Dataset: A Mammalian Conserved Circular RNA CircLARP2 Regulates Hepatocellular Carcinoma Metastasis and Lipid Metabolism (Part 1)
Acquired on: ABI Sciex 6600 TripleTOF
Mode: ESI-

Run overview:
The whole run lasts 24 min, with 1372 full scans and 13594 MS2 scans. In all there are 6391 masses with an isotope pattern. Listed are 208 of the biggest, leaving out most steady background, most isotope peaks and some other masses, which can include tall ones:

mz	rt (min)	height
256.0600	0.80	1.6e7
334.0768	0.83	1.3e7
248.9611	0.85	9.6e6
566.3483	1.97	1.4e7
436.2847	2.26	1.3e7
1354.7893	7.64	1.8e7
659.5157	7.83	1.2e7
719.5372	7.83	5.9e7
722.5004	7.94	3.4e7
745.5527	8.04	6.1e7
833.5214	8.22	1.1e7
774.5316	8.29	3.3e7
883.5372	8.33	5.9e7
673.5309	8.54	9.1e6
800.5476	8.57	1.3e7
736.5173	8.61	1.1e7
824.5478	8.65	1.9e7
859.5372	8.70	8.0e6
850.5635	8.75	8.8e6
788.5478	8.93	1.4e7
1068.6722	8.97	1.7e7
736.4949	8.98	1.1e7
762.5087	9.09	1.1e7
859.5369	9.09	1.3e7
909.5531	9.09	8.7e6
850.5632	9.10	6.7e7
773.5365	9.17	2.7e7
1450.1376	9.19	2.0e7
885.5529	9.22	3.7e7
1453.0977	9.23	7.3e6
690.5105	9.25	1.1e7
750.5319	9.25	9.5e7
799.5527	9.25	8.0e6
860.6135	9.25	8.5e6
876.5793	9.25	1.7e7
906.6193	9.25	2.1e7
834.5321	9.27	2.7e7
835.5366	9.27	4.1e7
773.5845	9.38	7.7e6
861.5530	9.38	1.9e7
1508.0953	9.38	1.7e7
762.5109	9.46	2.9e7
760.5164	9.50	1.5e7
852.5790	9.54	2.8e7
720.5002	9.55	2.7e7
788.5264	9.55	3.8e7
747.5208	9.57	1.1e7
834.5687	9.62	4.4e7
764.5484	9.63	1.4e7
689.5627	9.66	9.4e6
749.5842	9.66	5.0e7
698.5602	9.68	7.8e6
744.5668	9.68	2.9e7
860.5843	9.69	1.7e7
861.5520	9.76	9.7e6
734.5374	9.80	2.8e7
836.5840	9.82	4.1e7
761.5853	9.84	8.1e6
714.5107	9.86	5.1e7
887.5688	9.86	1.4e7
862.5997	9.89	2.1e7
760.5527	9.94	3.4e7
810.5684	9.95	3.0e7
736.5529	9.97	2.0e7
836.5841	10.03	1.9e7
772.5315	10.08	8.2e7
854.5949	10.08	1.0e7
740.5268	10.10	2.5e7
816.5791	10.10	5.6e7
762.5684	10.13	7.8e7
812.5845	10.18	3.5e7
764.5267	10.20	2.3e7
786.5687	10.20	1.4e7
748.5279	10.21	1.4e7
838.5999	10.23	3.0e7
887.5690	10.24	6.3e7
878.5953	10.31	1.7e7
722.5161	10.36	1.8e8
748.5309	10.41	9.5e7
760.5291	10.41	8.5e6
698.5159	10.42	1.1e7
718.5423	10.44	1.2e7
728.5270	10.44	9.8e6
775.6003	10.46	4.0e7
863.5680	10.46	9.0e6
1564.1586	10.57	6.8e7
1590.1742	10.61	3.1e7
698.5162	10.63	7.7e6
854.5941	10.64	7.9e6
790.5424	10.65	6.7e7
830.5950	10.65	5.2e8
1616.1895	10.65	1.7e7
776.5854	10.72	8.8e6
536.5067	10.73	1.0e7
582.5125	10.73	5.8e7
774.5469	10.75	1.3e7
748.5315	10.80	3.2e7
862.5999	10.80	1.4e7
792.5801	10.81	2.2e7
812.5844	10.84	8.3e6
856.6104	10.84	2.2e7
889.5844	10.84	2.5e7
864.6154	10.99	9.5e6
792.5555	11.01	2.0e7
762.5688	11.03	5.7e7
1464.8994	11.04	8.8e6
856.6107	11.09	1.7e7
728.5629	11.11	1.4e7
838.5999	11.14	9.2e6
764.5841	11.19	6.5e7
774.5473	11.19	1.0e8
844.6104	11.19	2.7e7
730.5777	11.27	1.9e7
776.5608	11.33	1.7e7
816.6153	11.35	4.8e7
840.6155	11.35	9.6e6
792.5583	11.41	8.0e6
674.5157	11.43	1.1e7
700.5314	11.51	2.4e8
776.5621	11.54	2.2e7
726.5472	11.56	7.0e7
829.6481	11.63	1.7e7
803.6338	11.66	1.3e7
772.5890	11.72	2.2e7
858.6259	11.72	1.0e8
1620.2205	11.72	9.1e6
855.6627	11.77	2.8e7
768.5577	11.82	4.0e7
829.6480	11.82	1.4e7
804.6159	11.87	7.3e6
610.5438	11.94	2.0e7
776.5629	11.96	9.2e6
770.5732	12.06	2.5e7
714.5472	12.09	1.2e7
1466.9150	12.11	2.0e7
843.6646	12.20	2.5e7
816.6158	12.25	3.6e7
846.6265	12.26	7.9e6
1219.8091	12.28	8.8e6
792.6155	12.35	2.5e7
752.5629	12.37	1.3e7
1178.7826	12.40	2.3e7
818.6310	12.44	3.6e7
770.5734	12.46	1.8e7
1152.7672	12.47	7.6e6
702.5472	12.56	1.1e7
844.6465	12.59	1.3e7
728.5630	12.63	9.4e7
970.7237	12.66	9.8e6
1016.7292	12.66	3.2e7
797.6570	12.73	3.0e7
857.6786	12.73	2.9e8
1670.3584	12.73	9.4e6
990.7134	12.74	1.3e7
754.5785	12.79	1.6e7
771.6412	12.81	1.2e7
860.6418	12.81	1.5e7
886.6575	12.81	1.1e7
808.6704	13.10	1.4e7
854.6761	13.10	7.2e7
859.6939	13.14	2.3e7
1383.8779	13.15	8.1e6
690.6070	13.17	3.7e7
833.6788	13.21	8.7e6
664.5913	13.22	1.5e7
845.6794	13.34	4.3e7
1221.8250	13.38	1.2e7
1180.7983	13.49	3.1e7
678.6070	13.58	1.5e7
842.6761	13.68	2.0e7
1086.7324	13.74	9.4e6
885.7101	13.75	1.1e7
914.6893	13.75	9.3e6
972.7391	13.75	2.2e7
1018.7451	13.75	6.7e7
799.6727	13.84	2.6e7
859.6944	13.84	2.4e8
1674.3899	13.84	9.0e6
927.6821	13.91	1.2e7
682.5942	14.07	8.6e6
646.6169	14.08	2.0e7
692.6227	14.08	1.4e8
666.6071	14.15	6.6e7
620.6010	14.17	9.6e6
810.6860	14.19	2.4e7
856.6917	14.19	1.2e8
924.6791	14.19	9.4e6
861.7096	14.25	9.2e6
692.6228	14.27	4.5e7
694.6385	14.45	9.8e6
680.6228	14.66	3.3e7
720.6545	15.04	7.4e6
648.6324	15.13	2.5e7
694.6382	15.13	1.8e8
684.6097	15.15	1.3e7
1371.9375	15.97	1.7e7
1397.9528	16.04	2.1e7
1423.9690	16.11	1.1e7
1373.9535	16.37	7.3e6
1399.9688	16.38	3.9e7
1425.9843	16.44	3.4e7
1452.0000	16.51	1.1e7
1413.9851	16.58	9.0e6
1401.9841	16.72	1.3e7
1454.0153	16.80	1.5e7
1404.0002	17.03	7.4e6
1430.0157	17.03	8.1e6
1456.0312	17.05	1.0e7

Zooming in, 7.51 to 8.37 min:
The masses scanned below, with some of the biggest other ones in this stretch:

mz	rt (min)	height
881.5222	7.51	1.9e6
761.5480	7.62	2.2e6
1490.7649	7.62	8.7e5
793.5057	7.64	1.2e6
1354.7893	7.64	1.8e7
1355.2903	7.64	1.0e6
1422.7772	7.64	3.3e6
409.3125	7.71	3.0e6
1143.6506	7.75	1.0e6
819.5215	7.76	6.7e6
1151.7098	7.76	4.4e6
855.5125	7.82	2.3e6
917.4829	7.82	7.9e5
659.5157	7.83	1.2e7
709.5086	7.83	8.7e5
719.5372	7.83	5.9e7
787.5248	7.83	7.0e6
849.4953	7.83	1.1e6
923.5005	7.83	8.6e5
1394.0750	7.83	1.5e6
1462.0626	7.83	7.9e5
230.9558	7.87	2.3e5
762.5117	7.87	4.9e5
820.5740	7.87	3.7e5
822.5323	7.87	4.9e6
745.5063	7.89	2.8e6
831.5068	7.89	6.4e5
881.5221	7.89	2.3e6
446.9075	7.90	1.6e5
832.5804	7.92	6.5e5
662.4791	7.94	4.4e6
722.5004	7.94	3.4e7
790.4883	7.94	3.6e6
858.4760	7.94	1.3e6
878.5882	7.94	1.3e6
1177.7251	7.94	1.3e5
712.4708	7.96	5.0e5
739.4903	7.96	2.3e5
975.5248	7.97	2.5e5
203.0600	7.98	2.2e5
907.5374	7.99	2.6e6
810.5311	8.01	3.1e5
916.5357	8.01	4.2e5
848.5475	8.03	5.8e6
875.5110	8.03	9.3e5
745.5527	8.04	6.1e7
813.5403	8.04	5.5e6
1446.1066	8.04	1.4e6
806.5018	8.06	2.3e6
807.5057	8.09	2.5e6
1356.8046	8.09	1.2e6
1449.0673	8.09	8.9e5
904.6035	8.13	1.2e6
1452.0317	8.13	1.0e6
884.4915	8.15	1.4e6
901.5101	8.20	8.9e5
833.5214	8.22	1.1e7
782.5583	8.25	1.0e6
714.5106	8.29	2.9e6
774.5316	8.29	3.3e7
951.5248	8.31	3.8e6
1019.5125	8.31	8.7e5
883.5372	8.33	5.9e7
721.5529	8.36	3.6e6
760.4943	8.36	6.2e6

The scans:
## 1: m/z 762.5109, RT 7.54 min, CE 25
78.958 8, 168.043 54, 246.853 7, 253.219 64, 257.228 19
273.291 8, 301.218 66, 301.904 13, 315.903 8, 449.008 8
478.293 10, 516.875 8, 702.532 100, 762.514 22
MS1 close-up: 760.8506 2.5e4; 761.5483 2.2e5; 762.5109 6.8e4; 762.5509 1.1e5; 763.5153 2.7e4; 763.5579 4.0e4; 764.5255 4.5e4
The ion is C43H73NO8P-. Estimated probability 0.96. The spectrum may be mixed.
Peak assignments:
762.514 C43H73NO8P- (precursor)
301.218 C20H29O2-
257.228 C19H29-
253.219 C16H29O2-
168.043 C4H11NO4P-

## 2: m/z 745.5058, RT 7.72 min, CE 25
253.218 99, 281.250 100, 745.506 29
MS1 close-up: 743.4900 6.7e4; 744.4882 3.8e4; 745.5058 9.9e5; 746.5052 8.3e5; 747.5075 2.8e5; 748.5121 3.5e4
Ion C40H74O10P-, likely [M-H]- of C40H75O10P; structure open. Estimated probability 0.97.
Peak assignments:
745.506 C40H74O10P- (precursor)
281.250 C18H33O2-
253.218 C16H29O2-

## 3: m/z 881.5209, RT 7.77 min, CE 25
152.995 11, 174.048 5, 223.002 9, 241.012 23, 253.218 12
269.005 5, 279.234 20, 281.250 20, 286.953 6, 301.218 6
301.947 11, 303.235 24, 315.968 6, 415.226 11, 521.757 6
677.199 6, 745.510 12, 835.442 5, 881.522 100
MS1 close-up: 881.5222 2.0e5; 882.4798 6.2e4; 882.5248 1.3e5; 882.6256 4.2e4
Fragments are those of a phosphatidylinositol. Mass fits PI 18:2_20:4, C47H79O13P, as [M-H]-.
Peak assignments:
881.522 C47H78O13P- (precursor)
415.226 C21H36O6P-
303.235 C20H31O2-
301.218 C20H29O2-
281.250 C18H33O2-
279.234 C18H31O2-
253.218 C16H29O2-
241.012 C6H10O8P-
223.002 C6H8O7P-

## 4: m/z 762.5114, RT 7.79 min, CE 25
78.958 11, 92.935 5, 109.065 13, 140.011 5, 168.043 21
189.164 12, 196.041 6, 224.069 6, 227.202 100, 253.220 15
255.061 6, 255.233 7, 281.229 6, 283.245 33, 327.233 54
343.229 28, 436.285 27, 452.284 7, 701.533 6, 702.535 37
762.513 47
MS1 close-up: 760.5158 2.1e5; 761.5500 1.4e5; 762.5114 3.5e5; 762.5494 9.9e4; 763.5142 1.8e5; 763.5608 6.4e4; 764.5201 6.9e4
PE 16:0_22:6, C43H74NO8P, [M-H]-; phosphatidylethanolamine by its class-specific fragments. Double-bond positions are not determined.
Peak assignments:
762.513 C43H73NO8P- (precursor)
436.285 C21H43NO6P-
343.229 C22H31O3-
327.233 C22H31O2-
281.229 C21H29-
255.233 C16H31O2-
227.202 C14H27O2-
224.069 C7H15NO5P-
189.164 C14H21-
168.043 C4H11NO4P-

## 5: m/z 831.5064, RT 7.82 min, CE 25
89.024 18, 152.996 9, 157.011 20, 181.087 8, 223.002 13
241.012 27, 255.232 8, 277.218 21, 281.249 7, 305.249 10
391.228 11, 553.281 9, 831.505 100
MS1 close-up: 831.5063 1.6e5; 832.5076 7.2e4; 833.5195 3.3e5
Ion C43H76O13P-, likely [M-H]- of C43H77O13P; structure open. Estimated probability 0.97.
Peak assignments:
831.505 C43H76O13P- (precursor)
553.281 C25H46O11P-
391.228 C26H31O3-
305.249 C20H33O2-
281.249 C18H33O2-
277.218 C18H29O2-
241.012 C6H10O8P-
223.002 C6H8O7P-
181.087 C10H13O3-
152.996 C3H6O5P-

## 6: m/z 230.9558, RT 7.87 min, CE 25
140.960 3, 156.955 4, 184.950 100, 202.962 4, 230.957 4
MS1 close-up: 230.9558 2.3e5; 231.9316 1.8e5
Reads as inorganic or metal-containing ion. Estimated probability 0.80.

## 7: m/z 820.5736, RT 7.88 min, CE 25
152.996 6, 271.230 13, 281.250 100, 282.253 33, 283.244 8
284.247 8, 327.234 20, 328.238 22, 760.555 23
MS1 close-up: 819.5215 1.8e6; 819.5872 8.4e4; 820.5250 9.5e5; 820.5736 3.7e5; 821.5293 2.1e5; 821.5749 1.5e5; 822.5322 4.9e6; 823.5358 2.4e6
Tentatively the lipid PC 34:1;O (C42H82NO9P, [M+HCOO]-). Estimated probability 0.52. The spectrum may be mixed.
Peak assignments:
327.234 C22H31O2-
283.244 C21H31-
281.250 C18H33O2-
152.996 C3H6O5P-

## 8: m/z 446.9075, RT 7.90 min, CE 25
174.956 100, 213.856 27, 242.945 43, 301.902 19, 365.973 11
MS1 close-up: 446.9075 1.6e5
Reads as inorganic or metal-containing ion. Estimated probability 0.65.

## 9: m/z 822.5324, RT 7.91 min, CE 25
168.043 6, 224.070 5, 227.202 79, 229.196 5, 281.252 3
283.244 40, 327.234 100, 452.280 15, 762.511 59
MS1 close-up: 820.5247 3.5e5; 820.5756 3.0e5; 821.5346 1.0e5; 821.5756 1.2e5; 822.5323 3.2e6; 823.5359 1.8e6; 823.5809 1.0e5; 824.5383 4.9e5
phosphatidylcholine; PC 14:0_22:6; C44H76NO8P; [M+HCOO]-.
Peak assignments:
762.511 C43H73NO8P- loss of C2H4O2
452.280 C21H43NO7P-
327.234 C22H31O2-
283.244 C21H31-
229.196 C17H25-
227.202 C14H27O2-
224.070 C7H15NO5P-
168.043 C4H11NO4P-

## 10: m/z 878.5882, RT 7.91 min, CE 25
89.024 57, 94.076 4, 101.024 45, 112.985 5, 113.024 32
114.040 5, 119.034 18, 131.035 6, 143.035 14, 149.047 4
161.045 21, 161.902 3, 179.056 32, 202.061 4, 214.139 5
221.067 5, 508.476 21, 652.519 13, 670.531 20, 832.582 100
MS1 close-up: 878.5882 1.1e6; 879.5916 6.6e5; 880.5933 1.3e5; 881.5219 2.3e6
The ion is C45H84NO15-. Estimated probability 0.97.
Peak assignments:
832.582 C44H82NO13- loss of CH2O2
652.519 C38H70NO7-
508.476 C32H62NO3-
221.067 C8H13O7-
179.056 C6H11O6-
143.035 C6H7O4-
131.035 C5H7O4-
119.034 C4H7O4-
113.024 C5H5O3-

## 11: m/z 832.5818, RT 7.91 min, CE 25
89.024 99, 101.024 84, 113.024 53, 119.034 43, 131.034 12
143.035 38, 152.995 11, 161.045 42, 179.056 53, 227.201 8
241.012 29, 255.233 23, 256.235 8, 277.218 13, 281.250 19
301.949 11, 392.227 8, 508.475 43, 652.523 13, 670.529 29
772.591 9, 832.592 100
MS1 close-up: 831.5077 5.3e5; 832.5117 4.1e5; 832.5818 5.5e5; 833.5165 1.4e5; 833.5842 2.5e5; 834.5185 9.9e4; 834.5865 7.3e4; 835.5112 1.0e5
Appears at about the same time as scan 10, whose fragments include this mass, so it may be a piece formed before the scan. Going by this scan only: Neutral losses: C6H10O5 to 670.529, C12H20O10 to 508.475.

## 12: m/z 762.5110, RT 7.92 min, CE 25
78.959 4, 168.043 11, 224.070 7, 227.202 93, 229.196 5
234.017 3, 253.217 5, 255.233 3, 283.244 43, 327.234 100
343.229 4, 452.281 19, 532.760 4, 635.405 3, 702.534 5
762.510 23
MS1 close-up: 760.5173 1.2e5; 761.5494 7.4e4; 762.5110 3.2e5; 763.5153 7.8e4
Comes out with scan 9, whose fragments include this mass, so it may be a piece formed before the scan. From this scan alone: Ion C43H73NO8P-, likely [M-H]- of C43H74NO8P; structure open. Estimated probability 1.00. Likely class: Glycerophospholipids.
Ranked candidates for C43H74NO8P [M-H]-:
CCC=CCC=CCC=CCC=CCC=CCC=CCCC(=O)OC(COC(=O)CCCCCCCCCCCCC)COP(=O)(O)OCCN(C)C: 17%
CCC=CCC=CCC=CCC=CCC=CCC=CCCC(=O)OCC(COP(=O)(O)OCCN(C)C)OC(=O)CCCCCCCCCCCCC: 15%
other: 68%
Peak assignments:
762.510 C43H73NO8P- (precursor)
452.281 C21H43NO7P-
343.229 C22H31O3-
327.234 C22H31O2-
283.244 C21H31-
229.196 C17H25-
227.202 C14H27O2-
224.070 C7H15NO5P-
168.043 C4H11NO4P-

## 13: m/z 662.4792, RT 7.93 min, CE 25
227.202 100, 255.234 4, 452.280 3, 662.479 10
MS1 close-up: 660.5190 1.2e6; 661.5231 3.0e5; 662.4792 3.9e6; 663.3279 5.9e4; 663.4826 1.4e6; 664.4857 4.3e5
The ion is C35H69NO8P-. Estimated probability 1.00. Likely class: Glycerophospholipids.
Peak assignments:
662.479 C35H69NO8P- (precursor)
255.234 C16H31O2-
227.202 C14H27O2-

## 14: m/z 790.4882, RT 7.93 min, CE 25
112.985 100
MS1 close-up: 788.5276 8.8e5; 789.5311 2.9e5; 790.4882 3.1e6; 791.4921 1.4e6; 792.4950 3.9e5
The ion is C38H74NNaO12P-. Another ion of the same compound would help confirm this.

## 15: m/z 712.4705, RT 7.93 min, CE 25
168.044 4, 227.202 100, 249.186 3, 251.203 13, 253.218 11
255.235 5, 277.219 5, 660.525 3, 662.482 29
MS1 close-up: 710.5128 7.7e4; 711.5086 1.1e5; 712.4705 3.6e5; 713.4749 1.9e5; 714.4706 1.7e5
Lipid PC 28:0 (C36H72NO8P, [M+Cl]-); chains and positions are not fixed. Estimated probability 0.97.
Peak assignments:
277.219 C18H29O2-
253.218 C16H29O2-
251.203 C16H27O2-
227.202 C14H27O2-

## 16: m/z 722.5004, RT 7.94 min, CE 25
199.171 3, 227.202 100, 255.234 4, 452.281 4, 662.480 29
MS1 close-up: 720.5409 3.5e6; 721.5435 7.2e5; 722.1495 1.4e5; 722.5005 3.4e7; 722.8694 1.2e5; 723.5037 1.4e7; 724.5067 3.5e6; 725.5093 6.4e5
Comes out with scan 15, and together they fit one molecule, C36H72NO8P, as [M+Cl]- there and [M+HCOO]- here. [M+HCOO]- of PC 14:0_14:0, C36H72NO8P (rule-based lipid annotation).
Peak assignments:
662.480 C35H69NO8P- loss of C2H4O2
255.234 C16H31O2-
227.202 C14H27O2-

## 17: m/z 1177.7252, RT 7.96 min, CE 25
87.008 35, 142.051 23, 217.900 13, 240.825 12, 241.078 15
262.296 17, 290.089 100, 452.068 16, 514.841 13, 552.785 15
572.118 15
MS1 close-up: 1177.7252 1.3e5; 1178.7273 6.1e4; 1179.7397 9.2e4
Ion C59H105N2O21-, likely [M-H]- of C59H106N2O21; structure open. Estimated probability 0.72.
Ranked candidates for C59H106N2O21 [M-H]-:
GM3 d18:1/18:1, CCCCCCC=CCCCCCCCCCC(=O)NC(COC1OC(CO)C(OC2OC(CO)C(O)C(OC3(C(=O)O)CC(O)C(NC(C)=O)C(C(O)C(O)CO)O3)C2O)C(O)C1O)C(O)C=CCCCCCCCCCCCCC: 29%
GM3 d18:0/18:2, CCCCCC=CCC=CCCCCCCCC(=O)NC(COC1OC(CO)C(OC2OC(CO)C(O)C(OC3(C(=O)O)CC(O)C(NC(C)=O)C(C(O)C(O)CO)O3)C2O)C(O)C1O)C(O)CCCCCCCCCCCCCCC: 5%
GM3 d20:1/16:1, CCCCCCC=CCCCCCCCC(=O)NC(COC1OC(CO)C(OC2OC(CO)C(O)C(OC3(C(=O)O)CC(O)C(NC(C)=O)C(C(O)C(O)CO)O3)C2O)C(O)C1O)C(O)C=CCCCCCCCCCCCCCCC: 5%
GM3 d20:0/16:2, CCCC=CCC=CCCCCCCCC(=O)NC(COC1OC(CO)C(OC2OC(CO)C(O)C(OC3(C(=O)O)CC(O)C(NC(C)=O)C(C(O)C(O)CO)O3)C2O)C(O)C1O)C(O)CCCCCCCCCCCCCCCCC: 4%
other: 57%
Peak assignments:
452.068 C15H18NO15-
290.089 C11H16NO8-
241.078 C17H9N2-
142.051 C6H8NO3-

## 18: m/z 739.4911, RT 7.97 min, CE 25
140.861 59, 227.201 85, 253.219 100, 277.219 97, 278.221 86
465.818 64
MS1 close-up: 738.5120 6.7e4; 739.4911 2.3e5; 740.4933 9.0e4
Elutes with scan 15, and together they fit one molecule, C36H72NO8P, as [M+Cl]- there and [M+NO3]- here. Going by this scan only: Best ion formula, uncertain: C38H74ClNO8P-. What was isolated is the M+1 isotope of that ion.

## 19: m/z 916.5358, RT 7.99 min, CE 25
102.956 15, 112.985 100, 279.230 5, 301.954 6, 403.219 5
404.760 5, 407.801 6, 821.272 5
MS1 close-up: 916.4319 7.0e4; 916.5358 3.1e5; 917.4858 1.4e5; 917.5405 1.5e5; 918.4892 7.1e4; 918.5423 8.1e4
Best ion formula, uncertain: C48H80NNaO12P-. Another ion of the same compound would help confirm this. Estimated probability 0.80.
Peak assignments:
301.954 C3H6NNaO12P-
112.985 C2H2NaO4-
102.956 HNaO3P-

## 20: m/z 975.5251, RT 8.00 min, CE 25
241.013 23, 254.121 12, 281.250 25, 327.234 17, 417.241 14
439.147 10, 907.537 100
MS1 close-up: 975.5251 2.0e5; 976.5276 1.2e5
Tentatively the lipid PI 40:7 (C49H81O13P, [M-H+HCOONa]-). Another ion of the same compound would help confirm this. Estimated probability 0.59.
Peak assignments:
417.241 C19H39NaO6P-
327.234 C22H31O2-
281.250 C18H33O2-

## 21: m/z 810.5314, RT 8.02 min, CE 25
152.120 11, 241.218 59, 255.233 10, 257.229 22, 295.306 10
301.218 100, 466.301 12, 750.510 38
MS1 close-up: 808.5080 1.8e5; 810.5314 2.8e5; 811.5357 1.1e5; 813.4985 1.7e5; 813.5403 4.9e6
phosphatidylcholine; PC 15:0_20:5; C43H76NO8P; [M+HCOO]-.
Peak assignments:
750.510 C42H73NO8P- loss of C2H4O2
301.218 C20H29O2-
257.229 C19H29-
255.233 C16H31O2-
241.218 C15H29O2-

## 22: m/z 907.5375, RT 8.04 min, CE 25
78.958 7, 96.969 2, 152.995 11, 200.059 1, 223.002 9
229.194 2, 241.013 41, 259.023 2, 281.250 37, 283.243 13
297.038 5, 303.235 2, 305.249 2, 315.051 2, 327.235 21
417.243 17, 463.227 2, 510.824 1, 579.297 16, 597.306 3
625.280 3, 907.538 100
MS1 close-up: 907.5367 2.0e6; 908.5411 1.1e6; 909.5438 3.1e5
Appears at about the same time as scan 20, and together they fit one molecule, C49H81O13P, as [M-H+HCOONa]- there and [M-H]- here. phosphatidylinositol; PI 18:1_22:6; C49H81O13P; [M-H]-.
Peak assignments:
907.538 C49H80O13P- (precursor)
625.280 C31H46O11P-
597.306 C27H50O12P-
579.297 C27H48O11P-
463.227 C25H36O6P-
417.243 C21H38O6P-
327.235 C22H31O2-
315.051 C16H11O7-
305.249 C20H33O2-
303.235 C20H31O2-
297.038 C9H14O9P-
283.243 C21H31-
281.250 C18H33O2-
259.023 C6H12O9P-
241.013 C6H10O8P-
223.002 C6H8O7P-
152.995 C3H6O5P-

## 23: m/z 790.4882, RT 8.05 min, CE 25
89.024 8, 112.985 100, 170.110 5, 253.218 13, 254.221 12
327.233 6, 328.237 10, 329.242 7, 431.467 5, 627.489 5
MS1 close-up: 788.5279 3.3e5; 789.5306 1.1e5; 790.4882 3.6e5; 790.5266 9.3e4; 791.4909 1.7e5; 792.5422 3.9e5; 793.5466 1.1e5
Elutes with scan 15, and the two masses fit one molecule, C36H72NO8P, as [M+Cl]- there and [M+CF3COO]- here. From this scan alone: The ion is C38H74NNaO12P-. Another ion of the same compound would help confirm this.

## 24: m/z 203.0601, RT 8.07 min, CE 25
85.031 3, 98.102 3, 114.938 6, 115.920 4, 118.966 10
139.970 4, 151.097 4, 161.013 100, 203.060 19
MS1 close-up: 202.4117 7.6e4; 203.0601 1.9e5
Neutral losses: C3H6 to 161.013. Tentative formulas, best first: C8H12ClN2O2- 0.19.

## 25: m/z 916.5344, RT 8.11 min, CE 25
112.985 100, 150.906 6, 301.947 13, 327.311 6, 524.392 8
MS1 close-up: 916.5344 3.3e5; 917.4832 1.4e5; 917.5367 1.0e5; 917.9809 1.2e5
Best ion formula, uncertain: C48H80NNaO12P-. Another ion of the same compound would help confirm this.

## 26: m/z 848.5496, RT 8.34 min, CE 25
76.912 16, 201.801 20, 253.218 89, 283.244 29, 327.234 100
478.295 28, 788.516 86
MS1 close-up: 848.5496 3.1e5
Lipid PC 38:7 (C46H78NO8P, [M+HCOO]-); chains and positions are not fixed. Estimated probability 0.98.
Peak assignments:
478.295 C23H45NO7P-
327.234 C22H31O2-
283.244 C21H31-
253.218 C16H29O2-

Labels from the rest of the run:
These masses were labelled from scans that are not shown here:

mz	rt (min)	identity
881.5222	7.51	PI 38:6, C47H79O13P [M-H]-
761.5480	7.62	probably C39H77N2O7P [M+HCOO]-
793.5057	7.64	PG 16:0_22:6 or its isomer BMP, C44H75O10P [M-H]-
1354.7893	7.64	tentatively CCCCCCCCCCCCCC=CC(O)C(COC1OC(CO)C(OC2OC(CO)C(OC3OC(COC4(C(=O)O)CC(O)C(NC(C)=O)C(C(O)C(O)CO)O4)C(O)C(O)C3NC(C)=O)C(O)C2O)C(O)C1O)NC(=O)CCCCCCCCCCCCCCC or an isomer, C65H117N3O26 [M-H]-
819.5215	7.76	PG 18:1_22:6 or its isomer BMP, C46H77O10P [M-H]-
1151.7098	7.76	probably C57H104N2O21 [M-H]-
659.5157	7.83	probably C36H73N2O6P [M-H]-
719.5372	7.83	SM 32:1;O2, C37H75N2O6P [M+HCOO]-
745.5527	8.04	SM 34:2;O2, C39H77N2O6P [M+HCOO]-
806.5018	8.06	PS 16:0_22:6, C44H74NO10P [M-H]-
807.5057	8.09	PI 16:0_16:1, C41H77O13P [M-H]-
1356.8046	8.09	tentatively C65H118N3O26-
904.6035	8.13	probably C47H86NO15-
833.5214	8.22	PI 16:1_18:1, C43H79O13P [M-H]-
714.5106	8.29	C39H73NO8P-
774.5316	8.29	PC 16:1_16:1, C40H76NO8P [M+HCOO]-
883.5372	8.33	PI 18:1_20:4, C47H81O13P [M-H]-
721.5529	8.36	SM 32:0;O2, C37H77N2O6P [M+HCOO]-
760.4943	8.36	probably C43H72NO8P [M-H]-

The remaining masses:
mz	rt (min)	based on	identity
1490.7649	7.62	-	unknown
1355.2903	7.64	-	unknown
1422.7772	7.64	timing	probably [M-H+HCOONa]- of the molecule that gives 1354.7893 (C65H117N3O26)
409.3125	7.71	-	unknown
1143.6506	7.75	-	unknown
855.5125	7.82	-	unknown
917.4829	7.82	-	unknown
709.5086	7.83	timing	probably [M+Cl]- of the molecule that gives 719.5372 (SM 32:1;O2)
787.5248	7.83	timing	probably [M+HCOO+HCOONa]- of the molecule that gives 719.5372 (SM 32:1;O2)
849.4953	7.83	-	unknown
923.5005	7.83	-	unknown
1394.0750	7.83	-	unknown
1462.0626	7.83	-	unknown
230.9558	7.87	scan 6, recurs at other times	probably an inorganic or metal-containing ion (perhaps background, or a peak's tail)
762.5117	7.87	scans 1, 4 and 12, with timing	PE 16:0_22:6, C43H74NO8P [M-H]-, though it may just be an in-source fragment of the molecule that gives 822.5323 (PC 14:0_22:6)
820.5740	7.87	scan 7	tentatively PC 34:1;O, C42H82NO9P [M+HCOO]- (the spectrum may be mixed)
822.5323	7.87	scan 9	PC 14:0_22:6, C44H76NO8P [M+HCOO]-
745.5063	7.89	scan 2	probably C40H75O10P [M-H]-
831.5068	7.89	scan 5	probably C43H77O13P [M-H]-
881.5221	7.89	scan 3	PI 18:2_20:4, C47H79O13P [M-H]-
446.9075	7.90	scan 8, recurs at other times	probably an inorganic or metal-containing ion (perhaps background, or a peak's tail)
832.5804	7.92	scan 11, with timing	probably an in-source fragment of the molecule that gives 878.5882 (C45H84NO15-)
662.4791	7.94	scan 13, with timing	C35H69NO8P-, probably an in-source fragment of the molecule that gives 722.5004 (PC 14:0_14:0)
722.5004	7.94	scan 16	PC 14:0_14:0, C36H72NO8P [M+HCOO]-
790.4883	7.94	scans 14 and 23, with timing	probably [M+HCOO+HCOONa]- of the molecule that gives 722.5004 (PC 14:0_14:0)
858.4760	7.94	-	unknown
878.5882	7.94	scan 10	C45H84NO15-
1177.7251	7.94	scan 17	probably C59H106N2O21 [M-H]-
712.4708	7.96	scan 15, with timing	probably [M+Cl]- of the molecule that gives 722.5004 (PC 14:0_14:0)
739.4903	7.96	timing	probably [M+NO3]- of the molecule that gives 722.5004 (PC 14:0_14:0)
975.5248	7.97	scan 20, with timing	probably [M-H+HCOONa]- of the molecule that gives 907.5374 (PI 18:1_22:6)
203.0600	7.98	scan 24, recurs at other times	unknown (perhaps background, or a peak's tail)
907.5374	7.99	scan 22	PI 18:1_22:6, C49H81O13P [M-H]-
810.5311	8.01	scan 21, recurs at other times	PC 15:0_20:5, C43H76NO8P [M+HCOO]- (perhaps background, or a peak's tail)
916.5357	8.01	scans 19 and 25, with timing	probably [M+HCOO+HCOONa]- of the molecule that gives 848.5475 (PC 38:7)
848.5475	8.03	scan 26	PC 38:7, C46H78NO8P [M+HCOO]-
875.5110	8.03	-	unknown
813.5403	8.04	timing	probably [M+HCOO+HCOONa]- of the molecule that gives 745.5527 (SM 34:2;O2)
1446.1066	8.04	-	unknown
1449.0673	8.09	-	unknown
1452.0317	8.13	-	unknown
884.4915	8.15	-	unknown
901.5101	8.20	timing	probably [M-H+HCOONa]- of the molecule that gives 833.5214 (PI 16:1_18:1)
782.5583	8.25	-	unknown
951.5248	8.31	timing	probably [M-H+HCOONa]- of the molecule that gives 883.5372 (PI 18:1_20:4)
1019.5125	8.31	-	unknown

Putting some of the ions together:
- At 7.64 min, 2 masses probably come from one molecule, tentatively CCCCCCCCCCCCCC=CC(O)C(COC1OC(CO)C(OC2OC(CO)C(OC3OC(COC4(C(=O)O)CC(O)C(NC(C)=O)C(C(O)C(O)CO)O4)C(O)C(O)C3NC(C)=O)C(O)C2O)C(O)C1O)NC(=O)CCCCCCCCCCCCCCC or an isomer (C65H117N3O26): 1354.7893 [M-H]- and 1422.7772 [M-H+HCOONa]-.
- At 7.83 min, 3 masses probably come from one molecule, SM 32:1;O2 (C37H75N2O6P): 719.5372 [M+HCOO]-, 709.5086 [M+Cl]- and 787.5248 [M+HCOO+HCOONa]-.
- At 7.94 min, 5 masses probably come from one molecule, PC 14:0_14:0 (C36H72NO8P): 722.5004 [M+HCOO]-, 712.4708 [M+Cl]-, 739.4903 [M+NO3]-, 790.4883 [M+HCOO+HCOONa]- and 662.4791 fragment.
- At 7.99 min, 2 masses probably come from one molecule, PI 18:1_22:6 (C49H81O13P): 907.5374 [M-H]- and 975.5248 [M-H+HCOONa]-.
- At 8.03 min, 2 masses probably come from one molecule, PC 38:7 (C46H78NO8P): 848.5475 [M+HCOO]- and 916.5357 [M+HCOO+HCOONa]-.
- At 8.04 min, 2 masses probably come from one molecule, SM 34:2;O2 (C39H77N2O6P): 745.5527 [M+HCOO]- and 813.5403 [M+HCOO+HCOONa]-.
- At 8.22 min, 2 masses probably come from one molecule, PI 16:1_18:1 (C43H79O13P): 833.5214 [M-H]- and 901.5101 [M-H+HCOONa]-.
- At 8.33 min, 2 masses probably come from one molecule, PI 18:1_20:4 (C47H81O13P): 883.5372 [M-H]- and 951.5248 [M-H+HCOONa]-.